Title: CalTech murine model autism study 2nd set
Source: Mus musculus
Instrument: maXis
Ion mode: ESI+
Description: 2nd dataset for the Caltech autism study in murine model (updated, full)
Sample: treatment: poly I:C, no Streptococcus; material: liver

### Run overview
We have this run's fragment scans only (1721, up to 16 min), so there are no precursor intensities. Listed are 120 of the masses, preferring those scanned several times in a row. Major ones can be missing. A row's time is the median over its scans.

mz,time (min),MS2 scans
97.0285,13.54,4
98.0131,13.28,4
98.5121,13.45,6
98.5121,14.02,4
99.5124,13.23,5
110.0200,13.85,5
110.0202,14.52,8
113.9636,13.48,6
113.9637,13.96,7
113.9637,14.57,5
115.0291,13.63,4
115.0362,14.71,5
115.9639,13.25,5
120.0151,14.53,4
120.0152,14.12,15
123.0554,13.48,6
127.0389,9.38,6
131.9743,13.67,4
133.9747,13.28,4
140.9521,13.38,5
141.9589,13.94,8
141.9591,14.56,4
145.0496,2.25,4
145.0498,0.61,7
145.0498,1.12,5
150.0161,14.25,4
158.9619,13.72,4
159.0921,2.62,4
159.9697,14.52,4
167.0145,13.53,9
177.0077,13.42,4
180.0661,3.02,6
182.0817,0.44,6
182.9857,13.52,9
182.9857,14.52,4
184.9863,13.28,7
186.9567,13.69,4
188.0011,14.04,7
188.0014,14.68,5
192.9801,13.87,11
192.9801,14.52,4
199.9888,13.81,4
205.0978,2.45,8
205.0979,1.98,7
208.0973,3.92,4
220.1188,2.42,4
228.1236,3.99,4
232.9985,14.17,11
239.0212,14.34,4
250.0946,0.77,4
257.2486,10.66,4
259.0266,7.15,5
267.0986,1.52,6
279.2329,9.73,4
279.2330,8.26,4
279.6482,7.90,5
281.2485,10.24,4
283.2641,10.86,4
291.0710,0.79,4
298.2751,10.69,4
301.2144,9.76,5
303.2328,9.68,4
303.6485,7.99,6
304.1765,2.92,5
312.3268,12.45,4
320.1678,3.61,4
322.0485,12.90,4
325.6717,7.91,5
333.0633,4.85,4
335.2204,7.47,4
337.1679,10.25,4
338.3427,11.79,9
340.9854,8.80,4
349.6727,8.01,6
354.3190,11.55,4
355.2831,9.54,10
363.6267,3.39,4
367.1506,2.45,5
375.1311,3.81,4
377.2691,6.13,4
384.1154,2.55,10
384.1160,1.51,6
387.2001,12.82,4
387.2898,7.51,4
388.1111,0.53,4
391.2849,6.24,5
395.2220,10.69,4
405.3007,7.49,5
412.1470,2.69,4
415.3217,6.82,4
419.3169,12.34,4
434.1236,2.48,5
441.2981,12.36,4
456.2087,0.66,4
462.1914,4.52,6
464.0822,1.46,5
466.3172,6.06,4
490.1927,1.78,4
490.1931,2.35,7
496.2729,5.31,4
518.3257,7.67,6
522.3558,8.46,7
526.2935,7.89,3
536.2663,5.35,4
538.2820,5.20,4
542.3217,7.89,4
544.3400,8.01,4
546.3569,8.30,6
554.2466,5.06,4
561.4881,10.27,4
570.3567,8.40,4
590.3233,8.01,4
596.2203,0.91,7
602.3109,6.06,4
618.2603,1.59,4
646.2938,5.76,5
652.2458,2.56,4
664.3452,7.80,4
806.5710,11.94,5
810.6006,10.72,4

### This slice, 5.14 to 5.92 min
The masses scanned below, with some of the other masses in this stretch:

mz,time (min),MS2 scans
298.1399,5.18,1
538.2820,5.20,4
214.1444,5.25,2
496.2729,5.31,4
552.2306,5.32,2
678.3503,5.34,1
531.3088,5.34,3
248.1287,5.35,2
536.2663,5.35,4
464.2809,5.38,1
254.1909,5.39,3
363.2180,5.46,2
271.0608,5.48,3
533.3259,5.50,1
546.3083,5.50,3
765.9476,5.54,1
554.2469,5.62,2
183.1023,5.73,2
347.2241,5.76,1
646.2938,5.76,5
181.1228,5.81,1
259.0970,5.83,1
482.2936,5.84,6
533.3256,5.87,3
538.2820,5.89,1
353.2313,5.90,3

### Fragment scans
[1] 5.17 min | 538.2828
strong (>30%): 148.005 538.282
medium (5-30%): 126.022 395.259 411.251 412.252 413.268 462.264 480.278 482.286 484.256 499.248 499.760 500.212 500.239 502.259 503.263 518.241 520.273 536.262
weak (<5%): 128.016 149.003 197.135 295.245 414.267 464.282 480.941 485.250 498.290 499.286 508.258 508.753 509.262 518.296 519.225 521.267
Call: C26H45NNaO7S+; most likely C26H45NO7S as [M+Na]+. No structure assigned.
Structure candidates for C26H45NO7S [M+Na]+, most likely first: taurohyocholic acid, CC(CCC(=O)NCCS(=O)(=O)O)C1CCC2C3C(O)C(O)C4CC(O)CCC4(C)C3CCC12C, p=16%; Taurocholic acid, CC(CCC(=O)NCCS(=O)(=O)O)C1CCC2C3C(O)CC4CC(O)CCC4(C)C3CC(O)C12C, p=12%; CC(CCC(=O)NCCS(=O)(=O)O)C1CCC2C3CC(O)C4CC(O)CCC4(C)C3CC(O)C12C, p=4%; CC(CCC(=O)NCCS(=O)(=O)O)C1CCC2C3C(O)CC4CC(O)CCC4(C)C3C(O)CC12C, p=3%; other, p=65%
Annotated peaks: 126.022: C2H8NO3S+; 148.005: C2H7NNaO3S+; 462.264: C24H41NNaO4S+ loss of C2H4O3; 520.273: C26H43NNaO6S+ loss of H2O; 538.282: C26H45NNaO7S+ (precursor)

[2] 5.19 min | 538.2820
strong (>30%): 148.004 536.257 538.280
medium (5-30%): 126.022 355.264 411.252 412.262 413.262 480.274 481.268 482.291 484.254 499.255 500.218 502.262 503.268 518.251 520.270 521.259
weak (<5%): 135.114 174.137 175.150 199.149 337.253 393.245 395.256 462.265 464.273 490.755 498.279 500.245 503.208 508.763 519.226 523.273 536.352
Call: C26H45NNaO7S+; most likely C26H45NO7S as [M+Na]+. No structure assigned.
Structure candidates for C26H45NO7S [M+Na]+, most likely first: CC(CCC(=O)O)C1CCC2C3C(O)CC4CC(NCCS(=O)(=O)O)CCC4(C)C3CC(O)C12C, p=8%; taurohyocholic acid, CC(CCC(=O)NCCS(=O)(=O)O)C1CCC2C3C(O)C(O)C4CC(O)CCC4(C)C3CCC12C, p=6%; other, p=86%
Annotated peaks: 126.022: C2H8NO3S+; 175.150: C13H19+; 199.149: C15H19+; 480.274: C24H43NNaO5S+ loss of C2H2O2; 520.270: C26H43NNaO6S+ loss of H2O; 521.259: C26H42NaO7S+ loss of NH3; 538.280: C26H45NNaO7S+ (precursor)

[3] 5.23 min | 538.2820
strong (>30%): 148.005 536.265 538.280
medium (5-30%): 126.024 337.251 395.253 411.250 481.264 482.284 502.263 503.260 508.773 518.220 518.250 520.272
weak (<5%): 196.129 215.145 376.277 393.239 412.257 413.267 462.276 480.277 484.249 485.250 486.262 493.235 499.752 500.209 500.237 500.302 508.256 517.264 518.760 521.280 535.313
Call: C26H45NNaO7S+; most likely C26H45NO7S as [M+Na]+. No structure assigned. Likely class: Steroids and steroid derivatives.
Structure candidates for C26H45NO7S [M+Na]+, most likely first: taurohyocholic acid, CC(CCC(=O)NCCS(=O)(=O)O)C1CCC2C3C(O)C(O)C4CC(O)CCC4(C)C3CCC12C, p=16%; Taurocholic acid, CC(CCC(=O)NCCS(=O)(=O)O)C1CCC2C3C(O)CC4CC(O)CCC4(C)C3CC(O)C12C, p=12%; CC(CCC(=O)NCCS(=O)(=O)O)C1CCC2C3CC(O)C4CC(O)CCC4(C)C3CC(O)C12C, p=4%; CC(CCC(=O)NCCS(=O)(=O)O)C1CCC2C3C(O)CC4CC(O)CCC4(C)C3C(O)CC12C, p=3%; other, p=65%
Annotated peaks: 148.005: C2H7NNaO3S+; 215.145: C15H19O+; 413.267: C24H38NaO4+; 520.272: C26H43NNaO6S+ loss of H2O; 538.280: C26H45NNaO7S+ (precursor)

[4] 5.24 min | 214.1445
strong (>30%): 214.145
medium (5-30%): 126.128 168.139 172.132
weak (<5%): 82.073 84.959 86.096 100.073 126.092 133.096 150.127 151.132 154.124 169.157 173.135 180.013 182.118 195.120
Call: C11H20NO3+; most likely C11H19NO3 as [M+H]+. No structure assigned.
Structure candidates for C11H19NO3 [M+H]+, most likely first: 4-methyl-2-[[(Z)-4-oxopent-2-en-2-yl]amino]pentanoic acid, CC(=O)C=C(C)NC(CC(C)C)C(=O)O, p=15%; CCC(C)C(NC(C)=CC(C)=O)C(=O)O (in silico), p=3%; other, p=82%
Annotated peaks: 86.096: C5H12N+; 126.092: C7H12NO+ loss of C4H8O2; 126.128: C8H16N+ loss of C3H4O3; 150.127: C10H16N+ loss of CH2O2 + H2O; 154.124: C9H16NO+ loss of C2H4O2; 168.139: C10H18NO+ loss of CH2O2; 172.132: C9H18NO2+ loss of C2H2O; 182.118: C10H16NO2+ loss of CH4O; 214.145: C11H20NO3+ (precursor)

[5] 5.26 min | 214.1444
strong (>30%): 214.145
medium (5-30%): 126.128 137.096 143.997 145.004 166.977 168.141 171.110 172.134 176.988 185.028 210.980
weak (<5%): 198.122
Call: Best ion formula, uncertain: C11H20NO3+.

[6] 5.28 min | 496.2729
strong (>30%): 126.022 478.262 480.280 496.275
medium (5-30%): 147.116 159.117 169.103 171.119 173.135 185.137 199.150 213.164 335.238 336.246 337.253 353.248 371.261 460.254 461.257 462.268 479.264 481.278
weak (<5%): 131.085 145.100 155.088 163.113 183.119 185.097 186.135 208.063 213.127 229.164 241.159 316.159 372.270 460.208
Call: C26H42NO6S+; most likely C26H41NO6S as [M+H]+. No structure assigned. Likely class: Steroids and steroid derivatives.
Structure candidates for C26H41NO6S [M+H]+, most likely first: CC(CCC(=O)NCCS(=O)(=O)O)C1CCC2C3CCC4CC(=O)CCC4(C)C3=CC(O)C12C (in silico), p=10%; CC(CCC(=O)NCCS(=O)(=O)O)C1CCC2C3C(=O)C=C4CC(O)CCC4(C)C3CCC12C (in silico), p=4%; CC(CCC(=O)NCCS(=O)(=O)O)C1CCC2C3=C(C(=O)CC21C)C1(C)CCC(O)CC1CC3 (in silico), p=4%; other, p=82%
Annotated peaks: 126.022: C2H8NO3S+; 131.085: C10H11+; 147.116: C11H15+; 159.117: C12H15+; 163.113: C11H15O+; 173.135: C10H21S+; 185.097: C13H13O+; 185.137: C11H21S+; 199.150: C15H19+; 208.063: C7H14NO4S+; 213.127: C15H17O+; 213.164: C16H21+; 229.164: C13H25OS+; 241.159: C17H21O+; 316.159: C15H26NO4S+; 335.238: C24H31O+; 337.253: C24H33O+; 353.248: C24H33O2+; 460.254: C26H38NO4S+ loss of 2 H2O; 478.262: C26H40NO5S+ loss of H2O; 496.275: C26H42NO6S+ (precursor)

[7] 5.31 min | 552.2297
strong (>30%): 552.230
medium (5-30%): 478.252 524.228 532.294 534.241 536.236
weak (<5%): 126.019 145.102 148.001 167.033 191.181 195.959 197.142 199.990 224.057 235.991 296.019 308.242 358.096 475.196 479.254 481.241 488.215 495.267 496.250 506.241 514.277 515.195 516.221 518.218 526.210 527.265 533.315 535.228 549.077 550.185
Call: Precursor loses CH2O2 + H2O to 488.215. By mass alone: 145.102 C11H13+, 126.019 C5H4NO3+.

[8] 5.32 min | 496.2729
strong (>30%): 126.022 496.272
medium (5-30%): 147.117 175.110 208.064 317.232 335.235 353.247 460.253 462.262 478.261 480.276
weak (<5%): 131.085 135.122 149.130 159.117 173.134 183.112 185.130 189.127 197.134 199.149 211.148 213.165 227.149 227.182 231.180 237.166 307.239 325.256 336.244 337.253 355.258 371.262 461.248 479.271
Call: Ion formula C26H42NO6S+; adduct and structure open. Likely class: Steroids and steroid derivatives.
Annotated peaks: 126.022: C2H8NO3S+; 131.085: C10H11+; 147.117: C11H15+; 159.117: C12H15+; 189.127: C13H17O+; 197.134: C15H17+; 199.149: C15H19+; 208.064: C7H14NO4S+; 211.148: C16H19+; 213.165: C16H21+; 227.149: C13H23OS+; 227.182: C14H27S+; 231.180: C13H27OS+; 237.166: C18H21+; 325.256: C20H37OS+; 335.235: C24H31O+; 337.253: C24H33O+; 353.247: C24H33O2+; 371.262: C21H39O3S+; 460.253: C26H38NO4S+ loss of 2 H2O; 478.261: C26H40NO5S+ loss of H2O; 496.272: C26H42NO6S+ (precursor)

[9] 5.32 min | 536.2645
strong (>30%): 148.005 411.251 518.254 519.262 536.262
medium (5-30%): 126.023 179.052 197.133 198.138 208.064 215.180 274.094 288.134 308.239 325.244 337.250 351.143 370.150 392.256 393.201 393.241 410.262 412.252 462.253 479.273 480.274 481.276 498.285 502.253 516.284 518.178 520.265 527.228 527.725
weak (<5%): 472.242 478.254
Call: C26H43NNaO7S+; most likely C26H43NO7S as [M+Na]+. No structure assigned. Likely class: Steroids and steroid derivatives.
Structure candidates for C26H43NO7S [M+Na]+, most likely first: 7-oxo-taurodeoxycholate, CC(CCC(=O)NCCS(=O)(=O)O)C1CCC2C3C(=O)CC4CC(O)CCC4(C)C3CC(O)C12C, p=15%; CC(CCC(=O)NCCS(=O)(=O)O)C1CCC2C3C(=O)C(O)C4CC(O)CCC4(C)C3CCC12C (in silico), p=3%; other, p=82%
Annotated peaks: 126.023: C2H8NO3S+; 148.005: C2H7NNaO3S+; 179.052: C10H11OS+; 208.064: C7H14NO4S+; 215.180: C16H23+; 308.239: C17H35NNaS+; 337.250: C22H34NaO+; 411.251: C24H36NaO4+; 479.273: C26H41NO5S+•; 480.274: C24H43NNaO5S+ loss of C2O2; 518.254: C26H41NNaO6S+ loss of H2O; 519.262: C26H42NNaO6S+•; 536.262: C26H43NNaO7S+ (precursor)

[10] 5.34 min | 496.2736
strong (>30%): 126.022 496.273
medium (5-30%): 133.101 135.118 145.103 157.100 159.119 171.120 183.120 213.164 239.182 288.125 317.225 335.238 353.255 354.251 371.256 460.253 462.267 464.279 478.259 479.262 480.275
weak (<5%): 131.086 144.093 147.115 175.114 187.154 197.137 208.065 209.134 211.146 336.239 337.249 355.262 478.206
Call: C26H42NO6S+; most likely C26H41NO6S as [M+H]+. No structure assigned. Likely class: Steroids and steroid derivatives.
Structure candidates for C26H41NO6S [M+H]+, most likely first: CC(CCC(=O)NCCS(=O)(=O)O)C1CCC2C3CCC4CC(=O)CCC4(C)C3=CC(O)C12C (in silico), p=10%; CC(CCC(=O)NCCS(=O)(=O)O)C1CCC2C3C(=O)C=C4CC(O)CCC4(C)C3CCC12C (in silico), p=4%; CC(CCC(=O)NCCS(=O)(=O)O)C1CCC2C3=C(C(=O)CC21C)C1(C)CCC(O)CC1CC3 (in silico), p=4%; other, p=82%
Annotated peaks: 126.022: C2H8NO3S+; 131.086: C10H11+; 133.101: C10H13+; 135.118: C10H15+; 157.100: C12H13+; 171.120: C10H19S+; 183.120: C11H19S+; 197.137: C12H21S+; 208.065: C7H14NO4S+; 209.134: C16H17+; 213.164: C16H21+; 239.182: C15H27S+; 317.225: C24H29+; 335.238: C24H31O+; 353.255: C20H35NO4+•; 355.262: C24H35O2+; 371.256: C24H35O3+; 460.253: C26H38NO4S+ loss of 2 H2O; 496.273: C26H42NO6S+ (precursor)

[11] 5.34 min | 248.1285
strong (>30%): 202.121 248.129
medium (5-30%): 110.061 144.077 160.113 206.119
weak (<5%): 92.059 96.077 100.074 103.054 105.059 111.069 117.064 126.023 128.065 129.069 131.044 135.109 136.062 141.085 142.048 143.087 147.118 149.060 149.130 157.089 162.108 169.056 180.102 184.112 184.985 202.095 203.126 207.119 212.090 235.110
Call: C14H18NO3+; most likely C14H17NO3 as [M+H]+. No structure assigned. A better scan would help confirm this.
Annotated peaks: 103.054: C8H7+; 110.061: C6H8NO+; 129.069: C10H9+; 143.087: C11H11+; 147.118: C11H15+; 149.060: C9H9O2+ loss of C5H9NO; 160.113: C11H14N+ loss of C3H4O3; 180.102: C10H14NO2+ loss of C4H4O; 184.112: C13H14N+ loss of CH2O2 + H2O; 206.119: C12H16NO2+ loss of C2H2O; 248.129: C14H18NO3+ (precursor)

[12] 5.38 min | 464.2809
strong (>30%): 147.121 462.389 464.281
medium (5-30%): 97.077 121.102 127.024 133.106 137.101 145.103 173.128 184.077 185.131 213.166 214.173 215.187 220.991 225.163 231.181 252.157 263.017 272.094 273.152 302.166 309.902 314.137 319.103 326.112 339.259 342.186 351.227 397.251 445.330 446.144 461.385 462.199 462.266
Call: Best ion formula, uncertain: C26H42NO4S+. A better scan would help confirm this.

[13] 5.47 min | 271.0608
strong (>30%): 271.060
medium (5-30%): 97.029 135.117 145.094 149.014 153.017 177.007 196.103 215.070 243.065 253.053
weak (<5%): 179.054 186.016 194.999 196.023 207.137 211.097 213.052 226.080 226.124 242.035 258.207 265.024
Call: Ion formula C15H11O5+; adduct and structure open.

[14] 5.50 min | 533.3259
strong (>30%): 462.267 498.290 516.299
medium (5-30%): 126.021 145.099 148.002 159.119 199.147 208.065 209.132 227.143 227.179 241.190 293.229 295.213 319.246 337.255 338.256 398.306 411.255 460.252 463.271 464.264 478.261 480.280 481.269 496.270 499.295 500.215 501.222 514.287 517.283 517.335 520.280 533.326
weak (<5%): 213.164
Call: C26H45NO7S, [M+NH4]+: Taurocholic acid or an isomer (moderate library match). C12(C)CCC(O)CC1CC(O)C1C2CC(O)C2(C)C(C(C)CCC(O)=NCCS(=O)(=O)O)CCC12. (Steroids and steroid derivatives).
Annotated peaks: 199.147: C15H19+; 208.065: C7H14NO4S+; 213.164: C16H21+; 227.143: C16H19O+; 227.179: C17H23+; 241.190: C13H25N2O2+; 338.256: C16H36NO6+; 462.267: C26H40NO4S+; 480.280: C26H42NO5S+ loss of 2 H2O + NH3; 498.290: C26H44NO6S+ loss of H2O + NH3; 516.299: C26H46NO7S+ loss of NH3; 533.326: C26H49N2O7S+ (precursor)

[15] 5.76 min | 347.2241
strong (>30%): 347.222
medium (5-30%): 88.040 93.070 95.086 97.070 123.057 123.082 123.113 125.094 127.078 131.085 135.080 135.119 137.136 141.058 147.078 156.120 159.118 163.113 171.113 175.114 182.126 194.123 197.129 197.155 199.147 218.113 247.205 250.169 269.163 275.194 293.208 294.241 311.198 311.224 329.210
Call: Best ion formula, uncertain: C21H31O4+. A better scan would help confirm this.

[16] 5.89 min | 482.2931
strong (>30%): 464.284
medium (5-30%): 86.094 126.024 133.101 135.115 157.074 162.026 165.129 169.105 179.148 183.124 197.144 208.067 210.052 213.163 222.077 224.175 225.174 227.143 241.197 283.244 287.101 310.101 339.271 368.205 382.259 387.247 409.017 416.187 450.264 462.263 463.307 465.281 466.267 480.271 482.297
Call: Precursor loses H2O to 464.284. By mass alone: 165.129 C11H17O+, 133.101 C10H13+.

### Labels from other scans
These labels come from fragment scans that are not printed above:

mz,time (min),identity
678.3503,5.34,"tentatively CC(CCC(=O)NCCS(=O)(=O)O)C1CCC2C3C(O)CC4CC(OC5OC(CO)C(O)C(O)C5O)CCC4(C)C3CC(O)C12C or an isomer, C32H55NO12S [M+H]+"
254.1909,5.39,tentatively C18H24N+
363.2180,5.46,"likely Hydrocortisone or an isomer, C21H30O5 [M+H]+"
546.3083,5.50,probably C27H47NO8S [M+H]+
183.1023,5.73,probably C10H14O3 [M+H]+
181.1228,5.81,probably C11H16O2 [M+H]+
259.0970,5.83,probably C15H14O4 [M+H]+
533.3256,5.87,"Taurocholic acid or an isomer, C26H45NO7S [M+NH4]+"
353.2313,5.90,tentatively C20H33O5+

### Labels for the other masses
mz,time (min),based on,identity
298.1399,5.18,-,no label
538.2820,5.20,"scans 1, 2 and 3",probably C26H45NO7S [M+Na]+
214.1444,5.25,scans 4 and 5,probably C11H19NO3 [M+H]+
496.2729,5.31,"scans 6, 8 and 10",probably C26H41NO6S [M+H]+
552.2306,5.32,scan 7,no label
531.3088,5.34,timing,probably [M+NH4]+ of the molecule that gives 536.2663 (C26H43NO7S)
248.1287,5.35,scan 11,probably C14H17NO3 [M+H]+
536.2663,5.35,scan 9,probably C26H43NO7S [M+Na]+
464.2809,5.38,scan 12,tentatively C26H42NO4S+
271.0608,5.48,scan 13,probably C15H11O5+
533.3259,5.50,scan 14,"tentatively Taurocholic acid or an isomer, C26H45NO7S [M+NH4]+"
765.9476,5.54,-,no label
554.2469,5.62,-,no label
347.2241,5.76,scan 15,tentatively C21H31O4+
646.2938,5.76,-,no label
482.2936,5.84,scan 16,no label
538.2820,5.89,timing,probably [M+Na]+ of the molecule that gives 533.3256 (Taurocholic acid or an isomer)

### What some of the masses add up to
- At 5.35 min, 2 masses probably come from one molecule, C26H43NO7S: 536.2663 [M+Na]+ and 531.3088 [M+NH4]+.
- At 5.87 min, 2 masses probably come from one molecule, Taurocholic acid or an isomer (C26H45NO7S): 533.3256 [M+NH4]+ and 538.2820 [M+Na]+.